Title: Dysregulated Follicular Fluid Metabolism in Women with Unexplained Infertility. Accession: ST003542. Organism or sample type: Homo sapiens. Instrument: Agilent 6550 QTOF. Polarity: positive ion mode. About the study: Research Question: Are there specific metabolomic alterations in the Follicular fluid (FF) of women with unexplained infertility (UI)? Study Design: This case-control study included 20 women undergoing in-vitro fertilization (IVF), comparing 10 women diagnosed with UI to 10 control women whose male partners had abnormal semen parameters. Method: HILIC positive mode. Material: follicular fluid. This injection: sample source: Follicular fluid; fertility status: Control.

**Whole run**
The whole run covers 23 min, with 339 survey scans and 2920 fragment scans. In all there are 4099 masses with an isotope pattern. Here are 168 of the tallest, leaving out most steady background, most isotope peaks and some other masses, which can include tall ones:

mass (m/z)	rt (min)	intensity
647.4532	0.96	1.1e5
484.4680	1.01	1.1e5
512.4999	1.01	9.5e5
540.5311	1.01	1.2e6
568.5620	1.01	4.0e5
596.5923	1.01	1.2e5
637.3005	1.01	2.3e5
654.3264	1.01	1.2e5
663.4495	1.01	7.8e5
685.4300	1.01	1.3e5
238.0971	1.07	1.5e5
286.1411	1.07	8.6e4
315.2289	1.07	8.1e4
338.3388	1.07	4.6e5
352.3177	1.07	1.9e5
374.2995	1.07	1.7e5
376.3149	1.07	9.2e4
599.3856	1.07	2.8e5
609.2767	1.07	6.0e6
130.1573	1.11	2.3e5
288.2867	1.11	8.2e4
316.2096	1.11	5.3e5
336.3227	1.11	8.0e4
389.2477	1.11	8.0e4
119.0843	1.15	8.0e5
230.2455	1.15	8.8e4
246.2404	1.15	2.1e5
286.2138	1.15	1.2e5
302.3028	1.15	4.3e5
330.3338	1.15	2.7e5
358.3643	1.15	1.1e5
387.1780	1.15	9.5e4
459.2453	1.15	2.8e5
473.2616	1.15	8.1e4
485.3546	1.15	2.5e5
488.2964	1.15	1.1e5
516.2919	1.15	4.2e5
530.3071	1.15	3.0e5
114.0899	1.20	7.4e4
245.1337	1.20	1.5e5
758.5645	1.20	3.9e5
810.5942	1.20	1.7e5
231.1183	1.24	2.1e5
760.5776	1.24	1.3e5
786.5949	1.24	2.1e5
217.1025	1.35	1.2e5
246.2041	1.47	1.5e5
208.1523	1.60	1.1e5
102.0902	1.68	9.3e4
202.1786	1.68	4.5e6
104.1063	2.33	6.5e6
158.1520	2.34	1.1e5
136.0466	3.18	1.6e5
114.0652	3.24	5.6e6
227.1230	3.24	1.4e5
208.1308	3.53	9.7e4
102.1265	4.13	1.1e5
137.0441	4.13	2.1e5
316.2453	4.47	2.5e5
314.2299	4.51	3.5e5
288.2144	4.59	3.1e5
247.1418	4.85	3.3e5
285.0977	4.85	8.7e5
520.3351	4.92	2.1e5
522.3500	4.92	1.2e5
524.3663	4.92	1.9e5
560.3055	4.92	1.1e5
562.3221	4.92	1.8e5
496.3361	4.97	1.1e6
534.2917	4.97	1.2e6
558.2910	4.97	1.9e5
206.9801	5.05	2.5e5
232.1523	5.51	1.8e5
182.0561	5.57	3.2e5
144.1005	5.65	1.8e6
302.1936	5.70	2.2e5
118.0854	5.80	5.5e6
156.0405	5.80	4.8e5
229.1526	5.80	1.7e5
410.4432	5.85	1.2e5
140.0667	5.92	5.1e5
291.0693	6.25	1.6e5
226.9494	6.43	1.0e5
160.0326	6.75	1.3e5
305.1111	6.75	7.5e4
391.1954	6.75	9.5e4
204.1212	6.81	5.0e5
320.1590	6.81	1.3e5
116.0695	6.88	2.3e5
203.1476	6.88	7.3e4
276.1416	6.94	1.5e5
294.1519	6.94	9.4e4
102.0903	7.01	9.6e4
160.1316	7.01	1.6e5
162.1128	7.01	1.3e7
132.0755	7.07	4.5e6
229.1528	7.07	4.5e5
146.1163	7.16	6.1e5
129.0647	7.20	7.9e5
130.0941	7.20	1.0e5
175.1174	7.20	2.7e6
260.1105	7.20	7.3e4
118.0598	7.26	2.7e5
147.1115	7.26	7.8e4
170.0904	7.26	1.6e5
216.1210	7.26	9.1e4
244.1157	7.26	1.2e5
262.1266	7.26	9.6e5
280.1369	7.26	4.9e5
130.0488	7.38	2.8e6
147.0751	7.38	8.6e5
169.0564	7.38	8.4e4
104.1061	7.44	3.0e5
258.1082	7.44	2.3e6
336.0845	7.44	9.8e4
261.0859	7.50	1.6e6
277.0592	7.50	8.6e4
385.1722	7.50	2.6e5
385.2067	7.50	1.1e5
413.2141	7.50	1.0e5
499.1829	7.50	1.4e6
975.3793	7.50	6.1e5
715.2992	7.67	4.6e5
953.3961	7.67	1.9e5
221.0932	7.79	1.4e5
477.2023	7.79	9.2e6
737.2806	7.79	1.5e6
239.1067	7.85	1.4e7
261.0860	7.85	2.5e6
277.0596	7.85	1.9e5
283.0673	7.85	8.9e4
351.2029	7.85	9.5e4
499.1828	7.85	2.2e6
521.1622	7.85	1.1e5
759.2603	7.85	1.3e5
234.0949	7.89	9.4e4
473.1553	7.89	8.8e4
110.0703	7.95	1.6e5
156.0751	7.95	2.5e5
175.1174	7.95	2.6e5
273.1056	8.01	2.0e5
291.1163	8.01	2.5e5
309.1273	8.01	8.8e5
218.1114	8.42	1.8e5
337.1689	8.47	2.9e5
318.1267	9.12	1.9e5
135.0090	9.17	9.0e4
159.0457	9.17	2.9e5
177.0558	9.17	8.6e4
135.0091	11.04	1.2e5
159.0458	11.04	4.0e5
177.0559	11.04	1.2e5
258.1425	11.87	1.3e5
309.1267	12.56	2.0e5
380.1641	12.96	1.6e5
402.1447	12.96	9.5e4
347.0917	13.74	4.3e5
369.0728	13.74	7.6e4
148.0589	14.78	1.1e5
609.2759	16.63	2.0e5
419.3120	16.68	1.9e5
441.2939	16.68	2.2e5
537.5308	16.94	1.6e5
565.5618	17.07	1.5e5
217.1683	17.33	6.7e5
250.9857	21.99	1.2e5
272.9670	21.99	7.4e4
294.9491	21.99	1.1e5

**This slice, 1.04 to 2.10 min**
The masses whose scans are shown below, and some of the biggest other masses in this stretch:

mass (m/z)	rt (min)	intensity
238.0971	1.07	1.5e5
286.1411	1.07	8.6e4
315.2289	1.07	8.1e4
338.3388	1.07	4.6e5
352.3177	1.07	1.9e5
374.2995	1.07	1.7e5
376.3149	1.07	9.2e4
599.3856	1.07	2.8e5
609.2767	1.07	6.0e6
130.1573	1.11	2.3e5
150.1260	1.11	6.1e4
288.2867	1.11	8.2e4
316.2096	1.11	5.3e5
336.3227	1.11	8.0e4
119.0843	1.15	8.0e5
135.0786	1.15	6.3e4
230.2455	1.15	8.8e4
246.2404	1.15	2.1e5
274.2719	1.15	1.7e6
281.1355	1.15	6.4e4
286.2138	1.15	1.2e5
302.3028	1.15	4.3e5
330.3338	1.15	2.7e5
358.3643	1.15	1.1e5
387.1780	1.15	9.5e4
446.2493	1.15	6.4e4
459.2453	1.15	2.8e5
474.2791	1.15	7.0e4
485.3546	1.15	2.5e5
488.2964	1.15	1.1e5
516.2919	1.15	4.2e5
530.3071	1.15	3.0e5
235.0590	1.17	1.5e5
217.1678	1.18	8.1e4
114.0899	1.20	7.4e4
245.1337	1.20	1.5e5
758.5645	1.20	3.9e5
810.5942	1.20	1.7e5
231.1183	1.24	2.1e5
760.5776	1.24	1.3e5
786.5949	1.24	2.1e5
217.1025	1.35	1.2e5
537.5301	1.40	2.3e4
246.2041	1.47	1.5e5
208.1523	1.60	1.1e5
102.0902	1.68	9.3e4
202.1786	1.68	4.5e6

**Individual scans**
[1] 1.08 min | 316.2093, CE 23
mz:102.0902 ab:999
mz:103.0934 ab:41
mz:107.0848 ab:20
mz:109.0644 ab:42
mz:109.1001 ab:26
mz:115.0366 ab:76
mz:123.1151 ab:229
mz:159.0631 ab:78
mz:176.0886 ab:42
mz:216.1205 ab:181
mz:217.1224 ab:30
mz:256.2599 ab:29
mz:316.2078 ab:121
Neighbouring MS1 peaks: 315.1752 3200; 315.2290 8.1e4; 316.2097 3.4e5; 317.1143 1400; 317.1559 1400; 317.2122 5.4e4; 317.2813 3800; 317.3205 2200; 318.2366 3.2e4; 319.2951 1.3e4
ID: Ion C16H30NO5+, likely [M+H]+ of C16H29NO5; structure open.
Structure candidates for C16H29NO5 [M+H]+, most likely first:
  COC(=O)CCC(=O)OCCN1C(C)(C)CC(O)CC1(C)C (0.06)
  CC1(C)CC(OC(=O)CCCC(=O)O)CC(C)(C)N1CCO (in silico) (0.03)
  COC(=O)CCC(=O)OC1CC(C)(C)N(CCO)C(C)(C)C1 (in silico) (0.03)
  none of these (0.88)
Peak assignments:
  316.2078 C16H30NO5+ precursor
  216.1205 C10H18NO4+
  159.0631 C7H11O4+
  123.1151 C9H15+
  109.0644 C7H9O+
  102.0902 C5H12NO+

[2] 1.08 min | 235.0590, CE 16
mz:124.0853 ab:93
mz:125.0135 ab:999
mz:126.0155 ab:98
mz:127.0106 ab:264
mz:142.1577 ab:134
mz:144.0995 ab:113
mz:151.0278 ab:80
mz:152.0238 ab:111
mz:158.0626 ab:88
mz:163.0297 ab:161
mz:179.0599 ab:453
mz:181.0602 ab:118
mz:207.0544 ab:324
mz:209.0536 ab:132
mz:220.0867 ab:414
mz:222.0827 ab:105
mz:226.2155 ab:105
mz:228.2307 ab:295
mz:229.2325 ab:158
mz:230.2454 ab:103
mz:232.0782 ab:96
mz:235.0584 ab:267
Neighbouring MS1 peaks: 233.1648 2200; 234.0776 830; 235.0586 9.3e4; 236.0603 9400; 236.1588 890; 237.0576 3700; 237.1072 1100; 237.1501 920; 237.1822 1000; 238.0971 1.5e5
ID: By mass alone: 124.0853 C6H10N3+. Formula: undetermined. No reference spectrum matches.

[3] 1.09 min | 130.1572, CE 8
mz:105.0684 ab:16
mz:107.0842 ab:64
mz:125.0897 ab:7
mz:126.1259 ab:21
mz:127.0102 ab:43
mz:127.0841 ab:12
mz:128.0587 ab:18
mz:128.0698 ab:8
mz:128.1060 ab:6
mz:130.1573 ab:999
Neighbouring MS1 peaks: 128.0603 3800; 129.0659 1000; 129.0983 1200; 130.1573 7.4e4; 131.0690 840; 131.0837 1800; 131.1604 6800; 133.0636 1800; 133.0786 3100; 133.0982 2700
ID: Formula: undetermined. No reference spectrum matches.

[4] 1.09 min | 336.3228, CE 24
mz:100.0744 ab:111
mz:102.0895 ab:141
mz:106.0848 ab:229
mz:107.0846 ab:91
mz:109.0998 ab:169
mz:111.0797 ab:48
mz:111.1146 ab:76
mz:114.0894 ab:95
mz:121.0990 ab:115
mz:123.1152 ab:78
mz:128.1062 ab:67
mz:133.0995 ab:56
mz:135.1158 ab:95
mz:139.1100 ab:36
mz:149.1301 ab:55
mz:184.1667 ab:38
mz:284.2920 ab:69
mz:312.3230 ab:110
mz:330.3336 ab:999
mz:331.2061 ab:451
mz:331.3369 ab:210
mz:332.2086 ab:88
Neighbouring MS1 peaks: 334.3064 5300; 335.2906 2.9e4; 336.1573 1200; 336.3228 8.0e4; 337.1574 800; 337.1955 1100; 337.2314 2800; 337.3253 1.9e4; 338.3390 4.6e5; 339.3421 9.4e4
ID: By mass alone: 135.1158 C10H15+, 133.0995 C10H13+, 128.1062 C7H14NO+, 123.1152 C9H15+, 109.0998 C8H13+, 107.0846 C8H11+, 106.0848 C4H12NO2+. Formula: undetermined. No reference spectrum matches.

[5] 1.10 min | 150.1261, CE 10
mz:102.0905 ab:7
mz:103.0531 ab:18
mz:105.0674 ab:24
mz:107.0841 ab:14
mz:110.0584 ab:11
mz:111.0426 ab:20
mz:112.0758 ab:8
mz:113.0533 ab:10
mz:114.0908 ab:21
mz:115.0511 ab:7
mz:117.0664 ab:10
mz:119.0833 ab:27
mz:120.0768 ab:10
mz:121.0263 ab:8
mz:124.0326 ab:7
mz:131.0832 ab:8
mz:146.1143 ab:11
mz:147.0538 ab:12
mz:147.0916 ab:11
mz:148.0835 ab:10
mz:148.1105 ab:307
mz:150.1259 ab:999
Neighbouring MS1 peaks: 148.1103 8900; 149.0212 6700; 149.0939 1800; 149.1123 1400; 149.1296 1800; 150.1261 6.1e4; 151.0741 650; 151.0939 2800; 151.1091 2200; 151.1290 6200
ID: Composition C10H16N+; not identified further. This scan alone may not settle the call.

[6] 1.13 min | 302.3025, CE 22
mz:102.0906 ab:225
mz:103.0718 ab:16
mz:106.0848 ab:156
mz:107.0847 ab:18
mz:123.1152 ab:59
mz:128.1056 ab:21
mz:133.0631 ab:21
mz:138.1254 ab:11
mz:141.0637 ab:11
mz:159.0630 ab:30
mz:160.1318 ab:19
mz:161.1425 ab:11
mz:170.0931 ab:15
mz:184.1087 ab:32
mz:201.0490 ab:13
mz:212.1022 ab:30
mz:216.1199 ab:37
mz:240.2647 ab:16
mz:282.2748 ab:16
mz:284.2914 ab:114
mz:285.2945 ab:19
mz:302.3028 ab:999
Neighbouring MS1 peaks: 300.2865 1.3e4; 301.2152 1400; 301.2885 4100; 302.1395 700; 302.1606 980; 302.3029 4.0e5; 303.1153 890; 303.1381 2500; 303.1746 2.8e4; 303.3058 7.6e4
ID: Composition C18H40NO2+; not identified further. This scan alone may not settle the call.
Peak assignments:
  302.3028 C18H40NO2+ precursor
  284.2914 C18H38NO+
  160.1318 C8H18NO2+
  123.1152 C9H15+
  107.0847 C8H11+

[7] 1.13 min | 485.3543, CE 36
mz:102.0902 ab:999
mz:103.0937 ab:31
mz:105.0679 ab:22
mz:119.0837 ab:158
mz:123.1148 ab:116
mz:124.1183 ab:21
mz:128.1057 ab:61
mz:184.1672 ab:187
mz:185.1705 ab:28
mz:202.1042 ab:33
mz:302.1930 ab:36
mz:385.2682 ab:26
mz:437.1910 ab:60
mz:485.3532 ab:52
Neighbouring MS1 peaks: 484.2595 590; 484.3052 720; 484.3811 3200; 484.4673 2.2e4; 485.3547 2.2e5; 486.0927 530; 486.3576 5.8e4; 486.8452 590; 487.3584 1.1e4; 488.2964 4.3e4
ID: Tentatively CC1(C)CC(OC(=O)CCC(=O)OC2CC(C)(C)N(CCO)C(C)(C)C2)CC(C)(C)N1CCO or a related isomer (C26H48N2O6, [M+H]+).
Structure candidates for C26H48N2O6 [M+H]+, most likely first:
  CC1(C)CC(OC(=O)CCC(=O)OC2CC(C)(C)N(CCO)C(C)(C)C2)CC(C)(C)N1CCO (0.40)
  CCON1C(C)(C)CC(OC(=O)CCC(=O)OC2CC(C)(C)N(OCC)C(C)(C)C2)CC1(C)C (0.04)
  none of these (0.56)
Peak assignments:
  485.3532 C26H49N2O6+ precursor
  184.1672 C11H22NO+
  128.1057 C7H14NO+
  119.0837 C9H11+
  102.0902 C5H12NO+

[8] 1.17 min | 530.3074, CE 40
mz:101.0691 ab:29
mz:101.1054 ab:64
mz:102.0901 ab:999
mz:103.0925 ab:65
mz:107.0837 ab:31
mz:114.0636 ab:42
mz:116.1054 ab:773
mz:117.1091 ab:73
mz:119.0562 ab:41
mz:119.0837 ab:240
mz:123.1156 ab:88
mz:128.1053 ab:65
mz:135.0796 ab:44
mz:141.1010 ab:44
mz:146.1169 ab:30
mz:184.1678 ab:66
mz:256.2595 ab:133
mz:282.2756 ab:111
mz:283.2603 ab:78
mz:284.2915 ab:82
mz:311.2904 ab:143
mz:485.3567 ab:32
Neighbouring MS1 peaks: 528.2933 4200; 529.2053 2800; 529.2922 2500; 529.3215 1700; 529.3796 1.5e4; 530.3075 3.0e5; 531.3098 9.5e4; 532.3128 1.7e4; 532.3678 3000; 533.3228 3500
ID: Formula candidates: C30H44NO7+ 0.68. Under C30H44NO7+: fragment formulas: 311.2904 C20H39O2+, 284.2915 C18H38NO+, 283.2603 C18H35O2+, 282.2756 C18H36NO+, 184.1678 C11H22NO+, 135.0796 C9H11O+, 128.1053 C7H14NO+, 123.1156 C9H15+, 119.0837 C9H11+, 116.1054 C6H14NO+, 102.0901 C5H12NO+. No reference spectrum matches.

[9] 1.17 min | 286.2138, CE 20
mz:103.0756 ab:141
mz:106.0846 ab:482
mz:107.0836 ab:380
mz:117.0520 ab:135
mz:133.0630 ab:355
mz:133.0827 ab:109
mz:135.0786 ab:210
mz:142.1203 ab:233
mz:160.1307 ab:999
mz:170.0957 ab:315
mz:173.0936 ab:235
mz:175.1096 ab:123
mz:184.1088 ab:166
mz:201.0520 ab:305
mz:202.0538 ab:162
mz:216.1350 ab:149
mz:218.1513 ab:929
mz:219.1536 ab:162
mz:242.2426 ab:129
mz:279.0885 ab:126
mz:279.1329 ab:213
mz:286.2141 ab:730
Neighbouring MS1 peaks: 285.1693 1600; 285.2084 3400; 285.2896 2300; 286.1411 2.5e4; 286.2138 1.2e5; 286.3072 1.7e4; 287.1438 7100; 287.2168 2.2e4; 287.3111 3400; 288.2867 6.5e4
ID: Best ion formula, uncertain: C19H28NO+. Some main peaks are unassigned, so the spectrum may be mixed.

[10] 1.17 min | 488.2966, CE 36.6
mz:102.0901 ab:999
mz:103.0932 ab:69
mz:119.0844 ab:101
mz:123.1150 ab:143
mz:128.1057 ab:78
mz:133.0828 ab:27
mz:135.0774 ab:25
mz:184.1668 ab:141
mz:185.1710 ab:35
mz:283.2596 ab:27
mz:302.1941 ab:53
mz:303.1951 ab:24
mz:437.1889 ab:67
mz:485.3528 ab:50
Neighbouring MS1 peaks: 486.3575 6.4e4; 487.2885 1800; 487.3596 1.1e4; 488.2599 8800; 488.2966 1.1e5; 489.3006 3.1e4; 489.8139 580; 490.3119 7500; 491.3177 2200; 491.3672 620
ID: Best ion formula, uncertain: C28H42NO6+.
Peak assignments:
  302.1941 C15H28NO5+
  128.1057 C7H14NO+
  123.1150 C9H15+
  119.0844 C9H11+
  102.0901 C5H12NO+

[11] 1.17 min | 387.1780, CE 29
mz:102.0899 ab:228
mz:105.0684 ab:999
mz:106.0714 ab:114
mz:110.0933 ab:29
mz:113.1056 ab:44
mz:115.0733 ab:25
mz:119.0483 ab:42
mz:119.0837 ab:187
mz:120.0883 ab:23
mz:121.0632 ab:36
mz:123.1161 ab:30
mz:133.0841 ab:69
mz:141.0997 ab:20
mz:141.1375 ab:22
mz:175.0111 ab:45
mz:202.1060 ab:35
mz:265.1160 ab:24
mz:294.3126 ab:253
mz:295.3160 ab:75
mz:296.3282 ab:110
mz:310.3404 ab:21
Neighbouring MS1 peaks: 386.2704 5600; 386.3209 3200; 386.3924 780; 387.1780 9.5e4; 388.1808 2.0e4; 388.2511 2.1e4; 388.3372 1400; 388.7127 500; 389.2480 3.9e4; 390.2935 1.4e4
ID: Ion C22H27O6+, likely [M+H]+ of C22H26O6; structure open. Class: Dioxanes.
Structure candidates for C22H26O6 [M+H]+, most likely first:
  Cc1ccc(C2OC3COC(c4ccc(C)cc4)OC3C(C(O)CO)O2)cc1 (0.38)
  Cc1cccc(C2OC3COC(c4cccc(C)c4)OC3C(C(O)CO)O2)c1 (0.10)
  Cc1ccc(C2OC3COC(c4ccccc4C)OC3C(C(O)CO)O2)cc1 (0.07)
  none of these (0.45)
Peak assignments:
  119.0837 C9H11+
  119.0483 C8H7O+
  105.0684 C8H9+

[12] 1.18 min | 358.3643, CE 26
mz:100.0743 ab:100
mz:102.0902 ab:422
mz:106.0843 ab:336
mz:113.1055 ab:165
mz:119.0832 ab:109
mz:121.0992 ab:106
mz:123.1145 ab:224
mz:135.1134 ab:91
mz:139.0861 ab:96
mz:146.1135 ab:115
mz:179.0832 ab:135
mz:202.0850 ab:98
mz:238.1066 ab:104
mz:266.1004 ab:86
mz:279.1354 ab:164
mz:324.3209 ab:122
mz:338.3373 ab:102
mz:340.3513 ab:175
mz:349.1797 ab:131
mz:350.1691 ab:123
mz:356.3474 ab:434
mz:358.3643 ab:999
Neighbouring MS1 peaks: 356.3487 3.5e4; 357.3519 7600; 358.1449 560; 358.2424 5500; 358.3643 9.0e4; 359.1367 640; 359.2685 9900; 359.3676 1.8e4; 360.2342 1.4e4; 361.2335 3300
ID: Best ion formula, uncertain: C22H48NO2+. The call may need more than this one scan. Some main peaks are unassigned, so the spectrum may be mixed.

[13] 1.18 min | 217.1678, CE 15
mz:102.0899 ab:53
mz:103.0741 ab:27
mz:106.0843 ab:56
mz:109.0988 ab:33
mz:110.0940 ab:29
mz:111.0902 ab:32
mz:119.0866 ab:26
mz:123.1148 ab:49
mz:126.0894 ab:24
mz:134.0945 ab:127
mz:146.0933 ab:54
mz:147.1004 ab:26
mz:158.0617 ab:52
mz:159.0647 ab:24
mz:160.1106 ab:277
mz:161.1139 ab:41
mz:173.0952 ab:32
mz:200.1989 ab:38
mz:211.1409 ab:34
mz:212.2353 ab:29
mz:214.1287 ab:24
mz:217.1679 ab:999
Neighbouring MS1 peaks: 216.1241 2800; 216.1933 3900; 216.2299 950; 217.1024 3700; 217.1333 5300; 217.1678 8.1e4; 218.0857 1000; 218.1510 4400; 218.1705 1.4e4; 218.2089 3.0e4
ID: Best ion formula, uncertain: C14H21N2+. This scan alone may not settle the call.
Peak assignments:
  217.1679 C14H21N2+ precursor
  160.1106 C11H14N+
  134.0945 C9H12N+
  123.1148 C9H15+
  111.0902 C6H11N2+

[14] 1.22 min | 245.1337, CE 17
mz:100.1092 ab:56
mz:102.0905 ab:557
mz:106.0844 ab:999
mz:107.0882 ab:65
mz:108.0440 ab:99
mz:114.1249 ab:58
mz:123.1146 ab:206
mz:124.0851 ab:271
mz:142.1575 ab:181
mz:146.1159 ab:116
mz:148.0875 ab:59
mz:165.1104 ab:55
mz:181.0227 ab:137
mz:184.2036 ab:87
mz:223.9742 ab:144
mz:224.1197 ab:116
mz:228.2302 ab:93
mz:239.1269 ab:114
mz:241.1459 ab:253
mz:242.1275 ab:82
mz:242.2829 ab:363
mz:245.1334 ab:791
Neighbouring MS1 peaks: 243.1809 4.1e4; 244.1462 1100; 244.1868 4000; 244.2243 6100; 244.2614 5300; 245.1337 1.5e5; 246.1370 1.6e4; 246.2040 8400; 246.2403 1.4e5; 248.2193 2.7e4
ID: Best ion formula, uncertain: C8H17N6O3+. This ion alone may not settle the call.
Peak assignments:
  245.1334 C8H17N6O3+ precursor
  124.0851 C6H10N3+
  102.0905 C5H12NO+

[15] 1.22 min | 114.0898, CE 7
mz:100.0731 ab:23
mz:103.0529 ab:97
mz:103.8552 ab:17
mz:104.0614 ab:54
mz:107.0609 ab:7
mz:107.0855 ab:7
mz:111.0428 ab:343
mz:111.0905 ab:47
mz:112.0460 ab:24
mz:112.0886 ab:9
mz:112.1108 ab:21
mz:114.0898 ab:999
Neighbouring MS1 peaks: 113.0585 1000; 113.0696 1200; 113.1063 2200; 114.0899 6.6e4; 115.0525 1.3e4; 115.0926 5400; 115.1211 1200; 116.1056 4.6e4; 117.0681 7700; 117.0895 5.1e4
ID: Formula: undetermined. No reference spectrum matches.

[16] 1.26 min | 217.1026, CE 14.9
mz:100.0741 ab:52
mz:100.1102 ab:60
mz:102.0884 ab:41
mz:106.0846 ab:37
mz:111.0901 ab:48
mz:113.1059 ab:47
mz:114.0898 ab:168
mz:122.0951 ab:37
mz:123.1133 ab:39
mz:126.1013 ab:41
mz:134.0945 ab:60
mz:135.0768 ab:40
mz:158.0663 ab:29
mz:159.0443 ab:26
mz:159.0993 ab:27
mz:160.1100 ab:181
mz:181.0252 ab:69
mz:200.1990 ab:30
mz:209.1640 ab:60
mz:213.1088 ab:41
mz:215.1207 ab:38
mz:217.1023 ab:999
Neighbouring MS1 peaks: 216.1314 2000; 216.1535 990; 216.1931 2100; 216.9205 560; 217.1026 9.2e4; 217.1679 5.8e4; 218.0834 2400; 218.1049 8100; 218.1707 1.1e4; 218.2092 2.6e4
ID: By mass alone: 111.0901 C6H11N2+, 106.0846 C4H12NO2+. Formula: undetermined. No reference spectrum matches.

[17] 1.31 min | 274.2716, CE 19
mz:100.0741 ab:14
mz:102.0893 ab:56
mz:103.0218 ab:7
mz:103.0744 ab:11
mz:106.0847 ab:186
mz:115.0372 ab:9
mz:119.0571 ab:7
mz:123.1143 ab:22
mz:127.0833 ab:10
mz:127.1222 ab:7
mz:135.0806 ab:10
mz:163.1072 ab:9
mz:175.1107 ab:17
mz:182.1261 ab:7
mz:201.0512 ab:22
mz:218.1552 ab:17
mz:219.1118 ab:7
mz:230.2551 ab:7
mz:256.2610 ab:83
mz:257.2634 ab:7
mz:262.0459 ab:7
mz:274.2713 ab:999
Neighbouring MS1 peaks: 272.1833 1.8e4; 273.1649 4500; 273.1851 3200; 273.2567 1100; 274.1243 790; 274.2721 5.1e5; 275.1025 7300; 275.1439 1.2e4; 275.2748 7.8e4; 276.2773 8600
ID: Composition C16H36NO2+; not identified further.
Structure candidates, most likely first:
  Palmitic acid, CCCCCCCCCCCCCCCC(=O)O as [M+NH4]+ (0.26)
  Lauryldiethanolamine, CCCCCCCCCCCCN(CCO)CCO as [M+H]+ (0.10)
  none of these (0.64)
Peak assignments:
  274.2713 C16H36NO2+ precursor
  256.2610 C16H34NO+
  106.0847 C4H12NO2+
  103.0744 C5H11O2+
  100.0741 C5H10NO+

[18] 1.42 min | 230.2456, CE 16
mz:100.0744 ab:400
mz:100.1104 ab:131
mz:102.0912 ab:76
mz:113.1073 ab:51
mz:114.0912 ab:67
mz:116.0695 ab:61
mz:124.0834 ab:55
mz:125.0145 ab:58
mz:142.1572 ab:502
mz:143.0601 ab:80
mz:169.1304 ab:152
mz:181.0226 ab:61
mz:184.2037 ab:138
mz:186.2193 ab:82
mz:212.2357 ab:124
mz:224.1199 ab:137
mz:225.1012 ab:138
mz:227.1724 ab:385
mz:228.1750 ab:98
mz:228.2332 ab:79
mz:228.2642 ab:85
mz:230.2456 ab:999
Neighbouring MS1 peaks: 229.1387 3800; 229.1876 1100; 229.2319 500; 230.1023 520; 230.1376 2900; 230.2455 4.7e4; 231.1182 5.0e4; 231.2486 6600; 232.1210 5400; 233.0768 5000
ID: Best ion formula, uncertain: C14H32NO+.

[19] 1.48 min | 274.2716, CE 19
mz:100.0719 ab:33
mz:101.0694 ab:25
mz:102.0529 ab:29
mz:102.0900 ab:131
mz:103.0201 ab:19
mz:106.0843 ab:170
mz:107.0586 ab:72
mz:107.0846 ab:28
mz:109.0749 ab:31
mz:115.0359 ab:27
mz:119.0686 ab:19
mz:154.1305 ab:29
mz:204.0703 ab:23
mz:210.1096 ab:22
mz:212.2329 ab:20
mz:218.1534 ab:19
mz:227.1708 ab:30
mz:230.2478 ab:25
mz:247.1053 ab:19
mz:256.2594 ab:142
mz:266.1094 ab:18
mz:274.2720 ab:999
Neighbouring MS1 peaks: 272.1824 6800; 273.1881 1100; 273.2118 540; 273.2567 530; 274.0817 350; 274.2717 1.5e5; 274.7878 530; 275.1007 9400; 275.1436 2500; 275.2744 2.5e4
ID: Composition C16H36NO2+; not identified further. This scan alone may not settle the call.

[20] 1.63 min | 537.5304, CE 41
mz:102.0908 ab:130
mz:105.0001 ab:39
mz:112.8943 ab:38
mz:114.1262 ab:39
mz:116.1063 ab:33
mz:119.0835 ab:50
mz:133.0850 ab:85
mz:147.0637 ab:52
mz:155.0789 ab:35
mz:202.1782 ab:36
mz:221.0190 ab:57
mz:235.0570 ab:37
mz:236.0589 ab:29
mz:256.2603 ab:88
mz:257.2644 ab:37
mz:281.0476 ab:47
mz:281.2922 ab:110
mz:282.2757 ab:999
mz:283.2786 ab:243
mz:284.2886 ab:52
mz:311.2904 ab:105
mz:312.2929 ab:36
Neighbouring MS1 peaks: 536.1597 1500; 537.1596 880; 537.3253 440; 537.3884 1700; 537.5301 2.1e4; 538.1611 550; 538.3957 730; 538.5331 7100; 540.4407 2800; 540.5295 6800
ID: Ion C34H69N2O2+, likely [M+H]+ of C34H68N2O2; structure open. This scan alone may not settle the call.
Structure candidates for C34H68N2O2 [M+H]+, most likely first:
  N-[2-(hexadecanoylamino)ethyl]hexadecanamide, CCCCCCCCCCCCCCCC(=O)NCCNC(=O)CCCCCCCCCCCCCCC (0.45)
  none of these (0.55)
Peak assignments:
  311.2904 C20H39O2+
  282.2757 C18H36NO+
  281.2922 C18H37N2+
  256.2603 C16H34NO+
  119.0835 C9H11+
  102.0908 C5H12NO+

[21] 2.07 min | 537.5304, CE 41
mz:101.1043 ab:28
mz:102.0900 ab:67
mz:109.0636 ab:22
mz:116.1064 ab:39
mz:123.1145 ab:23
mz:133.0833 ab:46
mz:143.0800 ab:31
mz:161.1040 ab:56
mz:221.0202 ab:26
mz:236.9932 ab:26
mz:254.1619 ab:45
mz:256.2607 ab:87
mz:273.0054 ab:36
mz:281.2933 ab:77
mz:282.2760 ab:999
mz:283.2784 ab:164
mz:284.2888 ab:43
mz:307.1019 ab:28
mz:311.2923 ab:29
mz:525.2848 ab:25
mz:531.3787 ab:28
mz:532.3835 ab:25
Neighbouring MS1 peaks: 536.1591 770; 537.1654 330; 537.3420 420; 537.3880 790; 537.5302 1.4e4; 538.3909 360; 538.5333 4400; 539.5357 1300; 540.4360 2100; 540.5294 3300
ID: Composition C34H69N2O2+; not identified further. This scan alone may not settle the call.
Peak assignments:
  282.2760 C18H36NO+
  281.2933 C18H37N2+
  256.2607 C16H34NO+
  102.0900 C5H12NO+

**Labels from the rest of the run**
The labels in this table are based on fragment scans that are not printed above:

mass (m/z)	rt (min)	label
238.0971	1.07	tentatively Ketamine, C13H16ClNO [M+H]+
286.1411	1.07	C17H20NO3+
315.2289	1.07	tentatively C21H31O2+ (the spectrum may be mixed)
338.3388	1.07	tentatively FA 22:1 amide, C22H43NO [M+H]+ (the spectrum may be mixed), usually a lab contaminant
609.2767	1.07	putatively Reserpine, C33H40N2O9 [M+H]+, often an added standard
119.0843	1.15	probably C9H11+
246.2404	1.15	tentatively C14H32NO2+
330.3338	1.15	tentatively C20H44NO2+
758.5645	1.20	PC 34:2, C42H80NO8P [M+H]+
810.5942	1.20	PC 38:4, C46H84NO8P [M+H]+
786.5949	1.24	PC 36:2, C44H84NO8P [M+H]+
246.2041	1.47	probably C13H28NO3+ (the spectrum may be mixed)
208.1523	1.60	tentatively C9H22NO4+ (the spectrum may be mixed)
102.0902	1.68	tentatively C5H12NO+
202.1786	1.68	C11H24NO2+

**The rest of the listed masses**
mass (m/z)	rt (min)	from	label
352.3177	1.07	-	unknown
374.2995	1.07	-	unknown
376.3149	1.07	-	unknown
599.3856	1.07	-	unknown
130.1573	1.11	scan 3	unknown
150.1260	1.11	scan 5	probably C10H16N+
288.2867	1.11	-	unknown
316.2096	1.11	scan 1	probably C16H29NO5 [M+H]+
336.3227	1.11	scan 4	unknown
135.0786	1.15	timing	probably an in-source fragment of the molecule that gives 286.2138 (tentatively C19H28NO+)
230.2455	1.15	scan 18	tentatively C14H32NO+
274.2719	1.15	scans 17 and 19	C16H36NO2+
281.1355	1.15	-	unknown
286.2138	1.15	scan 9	tentatively C19H28NO+ (the spectrum may be mixed)
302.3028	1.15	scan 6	probably C18H40NO2+
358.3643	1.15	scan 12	tentatively C22H48NO2+ (the spectrum may be mixed)
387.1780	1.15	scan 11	probably C22H26O6 [M+H]+
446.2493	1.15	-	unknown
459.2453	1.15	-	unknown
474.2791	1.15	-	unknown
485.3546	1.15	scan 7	tentatively CC1(C)CC(OC(=O)CCC(=O)OC2CC(C)(C)N(CCO)C(C)(C)C2)CC(C)(C)N1CCO or an isomer, C26H48N2O6 [M+H]+, usually a lab contaminant
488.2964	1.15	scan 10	tentatively C28H42NO6+
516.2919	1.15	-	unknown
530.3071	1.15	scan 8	unknown
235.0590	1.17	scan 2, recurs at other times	unknown (perhaps background, or a peak's tail)
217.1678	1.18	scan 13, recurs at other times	tentatively C14H21N2+ (perhaps background, or a peak's tail)
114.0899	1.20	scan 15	unknown
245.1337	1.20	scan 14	tentatively C8H17N6O3+
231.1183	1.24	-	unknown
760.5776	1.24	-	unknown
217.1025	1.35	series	probably an ethoxylated polymer, one of a series with steps of C2H4O
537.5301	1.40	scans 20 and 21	probably C34H68N2O2 [M+H]+